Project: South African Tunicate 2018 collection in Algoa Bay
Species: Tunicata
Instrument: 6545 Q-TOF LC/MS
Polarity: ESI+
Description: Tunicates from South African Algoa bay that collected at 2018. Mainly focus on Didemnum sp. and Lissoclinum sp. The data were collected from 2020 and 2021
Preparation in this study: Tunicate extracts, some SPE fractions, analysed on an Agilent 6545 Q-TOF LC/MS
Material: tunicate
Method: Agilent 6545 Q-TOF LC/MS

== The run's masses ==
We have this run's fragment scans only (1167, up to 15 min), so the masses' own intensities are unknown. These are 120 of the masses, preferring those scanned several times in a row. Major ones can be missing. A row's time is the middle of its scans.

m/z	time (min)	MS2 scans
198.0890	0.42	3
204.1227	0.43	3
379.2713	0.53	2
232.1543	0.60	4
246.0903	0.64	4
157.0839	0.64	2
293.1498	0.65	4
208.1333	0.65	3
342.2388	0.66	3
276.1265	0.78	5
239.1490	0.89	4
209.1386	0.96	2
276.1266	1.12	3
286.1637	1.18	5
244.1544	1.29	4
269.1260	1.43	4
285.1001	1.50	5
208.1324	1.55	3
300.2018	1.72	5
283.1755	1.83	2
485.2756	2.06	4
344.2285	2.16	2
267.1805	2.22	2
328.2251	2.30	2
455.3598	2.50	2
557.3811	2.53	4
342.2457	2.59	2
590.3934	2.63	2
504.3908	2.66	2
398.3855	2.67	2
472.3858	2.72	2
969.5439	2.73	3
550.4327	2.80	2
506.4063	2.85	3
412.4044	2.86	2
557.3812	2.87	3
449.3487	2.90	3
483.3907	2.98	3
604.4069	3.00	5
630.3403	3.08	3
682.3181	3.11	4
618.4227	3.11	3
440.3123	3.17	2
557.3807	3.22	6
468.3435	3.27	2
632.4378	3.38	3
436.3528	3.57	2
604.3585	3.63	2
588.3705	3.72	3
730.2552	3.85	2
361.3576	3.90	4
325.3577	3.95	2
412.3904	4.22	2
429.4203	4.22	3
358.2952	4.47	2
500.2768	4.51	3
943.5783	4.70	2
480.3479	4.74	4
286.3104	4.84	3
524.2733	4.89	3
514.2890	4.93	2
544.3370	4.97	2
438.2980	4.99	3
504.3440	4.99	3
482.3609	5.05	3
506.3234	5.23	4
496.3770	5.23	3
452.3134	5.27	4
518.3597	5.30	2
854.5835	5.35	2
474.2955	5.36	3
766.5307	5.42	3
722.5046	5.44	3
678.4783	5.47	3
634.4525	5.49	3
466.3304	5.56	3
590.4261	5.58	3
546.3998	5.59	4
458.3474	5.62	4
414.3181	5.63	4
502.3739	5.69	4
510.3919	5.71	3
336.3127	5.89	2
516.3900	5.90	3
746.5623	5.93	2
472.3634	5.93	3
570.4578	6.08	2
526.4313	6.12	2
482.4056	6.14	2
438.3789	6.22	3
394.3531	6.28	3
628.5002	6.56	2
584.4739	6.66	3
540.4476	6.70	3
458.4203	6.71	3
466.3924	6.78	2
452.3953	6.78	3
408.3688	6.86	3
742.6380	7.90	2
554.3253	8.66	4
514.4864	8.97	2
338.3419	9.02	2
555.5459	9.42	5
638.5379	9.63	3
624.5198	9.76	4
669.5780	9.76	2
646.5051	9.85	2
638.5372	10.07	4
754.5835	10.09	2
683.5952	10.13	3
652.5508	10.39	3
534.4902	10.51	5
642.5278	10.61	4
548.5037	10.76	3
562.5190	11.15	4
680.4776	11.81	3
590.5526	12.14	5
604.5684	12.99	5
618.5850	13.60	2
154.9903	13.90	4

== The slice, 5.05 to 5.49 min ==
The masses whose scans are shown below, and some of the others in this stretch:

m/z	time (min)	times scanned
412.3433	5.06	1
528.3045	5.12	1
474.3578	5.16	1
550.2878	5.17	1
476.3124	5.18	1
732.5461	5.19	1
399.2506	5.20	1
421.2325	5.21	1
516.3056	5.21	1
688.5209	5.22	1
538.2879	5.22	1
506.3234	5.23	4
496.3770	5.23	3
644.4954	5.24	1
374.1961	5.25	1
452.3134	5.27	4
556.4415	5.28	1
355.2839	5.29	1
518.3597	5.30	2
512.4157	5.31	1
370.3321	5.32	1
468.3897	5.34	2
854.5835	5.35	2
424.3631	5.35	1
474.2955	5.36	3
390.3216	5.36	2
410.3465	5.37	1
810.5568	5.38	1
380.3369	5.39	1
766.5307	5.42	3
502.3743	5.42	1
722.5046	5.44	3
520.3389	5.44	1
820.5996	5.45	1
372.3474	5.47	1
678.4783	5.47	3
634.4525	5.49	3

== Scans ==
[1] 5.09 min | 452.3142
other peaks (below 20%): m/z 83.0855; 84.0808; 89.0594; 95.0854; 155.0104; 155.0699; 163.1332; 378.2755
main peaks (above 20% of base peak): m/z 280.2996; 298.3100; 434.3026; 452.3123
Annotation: Precursor loses H2O to 434.3026. Tentatively the lipid LPE O-17:1 (C22H46NO6P, [M+H]+). Confidence 0.64.

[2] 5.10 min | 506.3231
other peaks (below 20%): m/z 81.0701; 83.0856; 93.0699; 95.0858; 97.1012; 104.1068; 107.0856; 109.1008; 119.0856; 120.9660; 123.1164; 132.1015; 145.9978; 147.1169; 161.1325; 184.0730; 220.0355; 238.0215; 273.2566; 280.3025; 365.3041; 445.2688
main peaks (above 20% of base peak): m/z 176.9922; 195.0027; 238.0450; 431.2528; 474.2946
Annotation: Precursor loses C2H8NO4P to 365.3041. Composition C25H49NO7P+; not identified further. This scan alone may not settle the call.

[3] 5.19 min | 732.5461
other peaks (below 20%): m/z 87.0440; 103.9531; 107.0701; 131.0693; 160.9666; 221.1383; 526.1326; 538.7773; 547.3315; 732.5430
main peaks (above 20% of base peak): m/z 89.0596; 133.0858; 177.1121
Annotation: Tentatively CCCCCCCCCCCCOCCOCCOCCOCCOCCOCCOCCOCCOCCOCCOCCOCCO or a related isomer (C36H74O13, [M+NH4]+). Confidence 0.58. Likely class: Organooxygen compounds.

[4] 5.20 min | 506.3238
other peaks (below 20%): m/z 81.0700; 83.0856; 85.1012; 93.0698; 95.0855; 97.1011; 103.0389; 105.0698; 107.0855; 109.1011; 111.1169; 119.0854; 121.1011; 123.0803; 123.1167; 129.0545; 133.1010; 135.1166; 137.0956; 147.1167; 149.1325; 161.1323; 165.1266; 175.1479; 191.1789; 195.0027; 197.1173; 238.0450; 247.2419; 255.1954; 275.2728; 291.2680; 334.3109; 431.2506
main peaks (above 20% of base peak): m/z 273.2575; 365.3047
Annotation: [M+H]+ of LPE 20:2, C25H48NO7P (rule-based lipid annotation). Double-bond position and branching are not determined.

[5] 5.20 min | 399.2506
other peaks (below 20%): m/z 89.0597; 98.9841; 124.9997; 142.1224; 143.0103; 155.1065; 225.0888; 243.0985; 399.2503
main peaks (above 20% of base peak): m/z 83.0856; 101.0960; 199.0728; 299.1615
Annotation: C18H39O7P, seen as [M+H]+. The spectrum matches Tri(butoxyethyl)phosphate, CCCCOCCOP(=O)(OCCOCCCC)OCCOCCCC (MSI level 2).

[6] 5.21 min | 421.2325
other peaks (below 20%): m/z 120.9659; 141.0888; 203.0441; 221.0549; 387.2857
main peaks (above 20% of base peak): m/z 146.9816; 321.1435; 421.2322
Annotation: Elutes with scan 5, and together they fit one molecule, C18H39O7P, as [M+H]+ there and [M+Na]+ here. The ion is then C18H39NaO7P+.
Possible structures for C18H39O7P [M+Na]+ (probability): Tri(butoxyethyl)phosphate, CCCCOCCOP(=O)(OCCOCCCC)OCCOCCCC, p=17%; something else, p=83%

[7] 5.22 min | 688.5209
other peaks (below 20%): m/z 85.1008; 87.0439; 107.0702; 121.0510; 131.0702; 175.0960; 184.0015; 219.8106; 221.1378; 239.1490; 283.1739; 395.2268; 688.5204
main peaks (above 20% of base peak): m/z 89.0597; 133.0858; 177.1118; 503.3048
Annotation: C34H74NO12+; most likely C34H70O12 as [M+NH4]+. No structure assigned. Confidence 0.89. Likely class: Organooxygen compounds.
Possible structures for C34H70O12 [M+NH4]+ (probability): CCCCCCCCCCCCOCCOCCOCCOCCOCCOCCOCCOCCOCCOCCOCCO, p=36%; CCCCCCCCCCC(C)OCCOCCOCCOCCOCCOCCOCCOCCOCCOCCOCCO (in silico), p=4%; something else, p=60%

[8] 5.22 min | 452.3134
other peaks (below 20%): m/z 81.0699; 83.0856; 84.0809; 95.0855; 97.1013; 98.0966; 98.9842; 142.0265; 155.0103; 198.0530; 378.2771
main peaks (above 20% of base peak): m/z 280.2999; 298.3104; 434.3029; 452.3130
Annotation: [M+H]+ of LPE O-17:1, C22H46NO6P. Confidence 0.96.

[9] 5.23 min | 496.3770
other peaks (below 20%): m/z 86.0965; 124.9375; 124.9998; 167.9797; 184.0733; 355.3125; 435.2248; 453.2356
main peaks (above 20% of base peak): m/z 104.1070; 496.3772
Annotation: Probably LPC O-17:0, C25H54NO6P, as [M+H]+. Confidence 0.80.

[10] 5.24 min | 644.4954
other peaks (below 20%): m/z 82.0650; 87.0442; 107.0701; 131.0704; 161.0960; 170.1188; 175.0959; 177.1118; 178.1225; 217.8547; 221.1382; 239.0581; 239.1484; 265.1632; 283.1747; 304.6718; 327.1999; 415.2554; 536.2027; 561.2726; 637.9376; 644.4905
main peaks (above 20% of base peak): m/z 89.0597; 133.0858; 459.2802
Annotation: C32H70NO11+; most likely C32H66O11 as [M+NH4]+. No structure assigned. Confidence 0.90. Likely class: Organooxygen compounds.
Possible structures for C32H66O11 [M+NH4]+ (probability): CCCCCCCCCCCCOCCOCCOCCOCCOCCOCCOCCOCCOCCOCCO, p=37%; CC(C)CC(C)CC(CC(C)C)OCCOCCOCCOCCOCCOCCOCCOCCOCCOCCO, p=6%; CCCCCCCCCCC(C)OCCOCCOCCOCCOCCOCCOCCOCCOCCOCCO (in silico), p=4%; something else, p=53%

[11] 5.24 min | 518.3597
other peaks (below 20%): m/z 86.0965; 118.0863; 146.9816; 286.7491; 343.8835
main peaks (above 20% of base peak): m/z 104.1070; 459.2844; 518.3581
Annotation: Elutes with scan 9, and the two masses fit one molecule, C25H54NO6P, as [M+H]+ there and [M+Na]+ here. Precursor loses C3H9N to 459.2844. Probably LPC O-17:0, C25H54NO6P, as [M+Na]+. Confidence 0.74.

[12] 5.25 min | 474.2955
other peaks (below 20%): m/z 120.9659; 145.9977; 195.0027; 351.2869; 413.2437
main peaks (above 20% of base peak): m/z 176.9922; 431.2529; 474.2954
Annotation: Tentatively the lipid LPE O-17:1 (C22H46NO6P, [M+Na]+). Confidence 0.88.

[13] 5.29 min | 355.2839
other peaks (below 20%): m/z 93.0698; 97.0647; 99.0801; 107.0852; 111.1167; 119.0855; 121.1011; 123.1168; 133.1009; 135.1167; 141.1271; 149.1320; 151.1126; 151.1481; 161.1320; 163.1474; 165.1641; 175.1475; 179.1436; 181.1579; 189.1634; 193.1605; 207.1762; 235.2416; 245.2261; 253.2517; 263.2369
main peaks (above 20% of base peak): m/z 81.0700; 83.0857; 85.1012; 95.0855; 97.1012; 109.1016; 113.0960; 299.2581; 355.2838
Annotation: Composition C21H39O4+; not identified further. Confidence 1.00.

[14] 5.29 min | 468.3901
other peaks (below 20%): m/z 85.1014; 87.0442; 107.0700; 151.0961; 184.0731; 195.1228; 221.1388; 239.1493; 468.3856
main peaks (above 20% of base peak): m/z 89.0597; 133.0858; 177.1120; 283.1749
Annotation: C24H54NO7+; most likely C24H50O7 as [M+NH4]+. No structure assigned. Confidence 0.84. Likely class: Organooxygen compounds.
Possible structures for C24H50O7 [M+NH4]+ (probability): Hexaethylene glycol monododecyl ether, CCCCCCCCCCCCOCCOCCOCCOCCOCCOCCO, p=38%; CCCCCCCCCCC(C)OCCOCCOCCOCCOCCOCCO (in silico), p=5%; something else, p=57%

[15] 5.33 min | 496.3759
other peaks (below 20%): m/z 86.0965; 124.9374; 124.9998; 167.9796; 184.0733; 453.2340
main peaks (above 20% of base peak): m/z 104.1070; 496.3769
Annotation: Probably LPC O-17:0, C25H54NO6P, as [M+H]+. Confidence 0.80.

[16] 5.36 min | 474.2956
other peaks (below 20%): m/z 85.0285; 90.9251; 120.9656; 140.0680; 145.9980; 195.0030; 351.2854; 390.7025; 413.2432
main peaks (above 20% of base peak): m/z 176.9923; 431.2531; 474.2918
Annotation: Tentatively the lipid LPE O-17:1 (C22H46NO6P, [M+Na]+). Confidence 0.88.

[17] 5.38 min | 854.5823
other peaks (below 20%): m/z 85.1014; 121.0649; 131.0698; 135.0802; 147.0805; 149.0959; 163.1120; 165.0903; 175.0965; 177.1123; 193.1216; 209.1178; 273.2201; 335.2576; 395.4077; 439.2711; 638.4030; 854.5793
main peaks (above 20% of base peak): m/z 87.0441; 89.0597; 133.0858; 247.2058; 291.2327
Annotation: Tentatively CCCCCCCCCc1ccc(OCCOCCOCCOCCOCCOCCOCCOCCOCCOCCOCCOCCOCCOCCO)cc1 or a related isomer (C43H80O15, [M+NH4]+). Confidence 0.52.
Possible structures for C43H80O15 [M+NH4]+ (probability): CCCCCCCCCc1ccc(OCCOCCOCCOCCOCCOCCOCCOCCOCCOCCOCCOCCOCCOCCO)cc1, p=33%; CCC(C)CCC(CC)c1ccc(OCCOCCOCCOCCOCCOCCOCCOCCOCCOCCOCCOCCOCCOCCO)cc1, p=6%; CCCCCCC(C)(C)c1ccc(OCCOCCOCCOCCOCCOCCOCCOCCOCCOCCOCCOCCOCCOCCO)cc1, p=4%; something else, p=57%

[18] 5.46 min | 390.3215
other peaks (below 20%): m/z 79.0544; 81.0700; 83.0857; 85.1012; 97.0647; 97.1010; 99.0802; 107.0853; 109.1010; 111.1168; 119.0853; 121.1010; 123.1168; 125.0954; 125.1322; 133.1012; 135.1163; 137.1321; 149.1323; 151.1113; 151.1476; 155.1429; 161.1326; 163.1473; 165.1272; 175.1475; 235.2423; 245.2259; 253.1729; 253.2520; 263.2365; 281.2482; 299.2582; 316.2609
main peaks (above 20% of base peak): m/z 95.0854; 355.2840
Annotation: Precursor loses H2O + NH3 to 355.2840, C3H9NO2 to 299.2582. Probably MG 18:1;O, C21H40O5, as [M+NH4]+. Confidence 0.74.

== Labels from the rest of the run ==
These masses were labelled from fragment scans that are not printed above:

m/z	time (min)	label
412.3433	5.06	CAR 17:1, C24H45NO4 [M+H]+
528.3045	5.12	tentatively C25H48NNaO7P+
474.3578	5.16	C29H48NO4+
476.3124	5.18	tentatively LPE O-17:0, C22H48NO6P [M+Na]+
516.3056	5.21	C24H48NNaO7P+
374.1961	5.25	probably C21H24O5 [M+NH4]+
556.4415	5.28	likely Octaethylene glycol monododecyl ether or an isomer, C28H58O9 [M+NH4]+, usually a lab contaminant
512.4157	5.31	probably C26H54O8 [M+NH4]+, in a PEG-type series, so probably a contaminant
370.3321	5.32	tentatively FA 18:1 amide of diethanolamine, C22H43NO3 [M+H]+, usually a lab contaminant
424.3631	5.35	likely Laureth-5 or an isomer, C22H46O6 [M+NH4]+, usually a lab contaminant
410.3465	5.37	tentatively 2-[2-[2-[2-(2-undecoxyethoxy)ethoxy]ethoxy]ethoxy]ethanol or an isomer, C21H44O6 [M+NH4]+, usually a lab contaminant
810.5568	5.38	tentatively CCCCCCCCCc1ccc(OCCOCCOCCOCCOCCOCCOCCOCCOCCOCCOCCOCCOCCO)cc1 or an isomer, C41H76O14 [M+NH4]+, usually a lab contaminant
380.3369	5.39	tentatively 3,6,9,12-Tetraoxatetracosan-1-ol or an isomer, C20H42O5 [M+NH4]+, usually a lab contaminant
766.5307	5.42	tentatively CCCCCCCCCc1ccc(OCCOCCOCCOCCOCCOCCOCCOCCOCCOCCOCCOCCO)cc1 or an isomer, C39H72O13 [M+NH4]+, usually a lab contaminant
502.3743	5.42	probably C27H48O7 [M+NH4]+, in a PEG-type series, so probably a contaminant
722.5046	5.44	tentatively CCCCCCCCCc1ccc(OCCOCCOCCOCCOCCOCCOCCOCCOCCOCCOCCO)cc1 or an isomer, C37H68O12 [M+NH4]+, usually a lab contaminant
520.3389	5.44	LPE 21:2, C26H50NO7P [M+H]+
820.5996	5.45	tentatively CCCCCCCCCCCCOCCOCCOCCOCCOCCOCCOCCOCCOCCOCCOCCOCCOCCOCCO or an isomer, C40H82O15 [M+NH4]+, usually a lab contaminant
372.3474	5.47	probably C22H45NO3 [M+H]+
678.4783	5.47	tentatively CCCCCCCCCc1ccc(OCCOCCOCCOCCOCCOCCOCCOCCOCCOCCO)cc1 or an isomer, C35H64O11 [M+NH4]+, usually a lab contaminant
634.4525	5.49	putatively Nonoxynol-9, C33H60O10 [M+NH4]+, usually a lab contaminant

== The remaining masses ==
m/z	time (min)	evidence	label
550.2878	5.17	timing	probably [M+2Na-H]+ of the molecule that gives 506.3234 (LPE 20:2)
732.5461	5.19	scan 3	tentatively CCCCCCCCCCCCOCCOCCOCCOCCOCCOCCOCCOCCOCCOCCOCCOCCO or an isomer, C36H74O13 [M+NH4]+, usually a lab contaminant
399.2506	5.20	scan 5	putatively Tri(butoxyethyl)phosphate, C18H39O7P [M+H]+, usually a lab contaminant
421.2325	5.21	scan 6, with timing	probably [M+Na]+ of the molecule that gives 399.2506 (putatively Tri(butoxyethyl)phosphate), usually a lab contaminant
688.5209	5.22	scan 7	probably C34H70O12 [M+NH4]+, in a PEG-type series, so probably a contaminant
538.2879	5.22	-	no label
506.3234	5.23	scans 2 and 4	LPE 20:2, C25H48NO7P [M+H]+
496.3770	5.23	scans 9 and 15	likely LPC O-17:0, C25H54NO6P [M+H]+
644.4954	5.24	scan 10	probably C32H66O11 [M+NH4]+, in a PEG-type series, so probably a contaminant
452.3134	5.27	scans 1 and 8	LPE O-17:1, C22H46NO6P [M+H]+
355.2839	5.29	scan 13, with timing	probably [M+H-H2O]+ of the molecule that gives 390.3216 (likely MG 18:1;O)
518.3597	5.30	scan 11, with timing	probably [M+Na]+ of the molecule that gives 496.3770 (likely LPC O-17:0)
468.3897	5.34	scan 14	probably C24H50O7 [M+NH4]+, in a PEG-type series, so probably a contaminant
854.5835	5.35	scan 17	tentatively CCCCCCCCCc1ccc(OCCOCCOCCOCCOCCOCCOCCOCCOCCOCCOCCOCCOCCOCCO)cc1 or an isomer, C43H80O15 [M+NH4]+, usually a lab contaminant
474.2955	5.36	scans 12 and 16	tentatively LPE O-17:1, C22H46NO6P [M+Na]+
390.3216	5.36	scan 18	likely MG 18:1;O, C21H40O5 [M+NH4]+

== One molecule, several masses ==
- At 5.20 min, 2 masses probably come from one molecule, putatively Tri(butoxyethyl)phosphate (C18H39O7P), usually a lab contaminant: 399.2506 [M+H]+ and 421.2325 [M+Na]+.
- At 5.23 min, 2 masses probably come from one molecule, LPE 20:2 (C25H48NO7P): 506.3234 [M+H]+ and 550.2878 [M+2Na-H]+.
- At 5.23 min, 2 masses probably come from one molecule, likely LPC O-17:0 (C25H54NO6P): 496.3770 [M+H]+ and 518.3597 [M+Na]+.
- At 5.36 min, 2 masses probably come from one molecule, likely MG 18:1;O (C21H40O5): 390.3216 [M+NH4]+ and 355.2839 [M+H-H2O]+.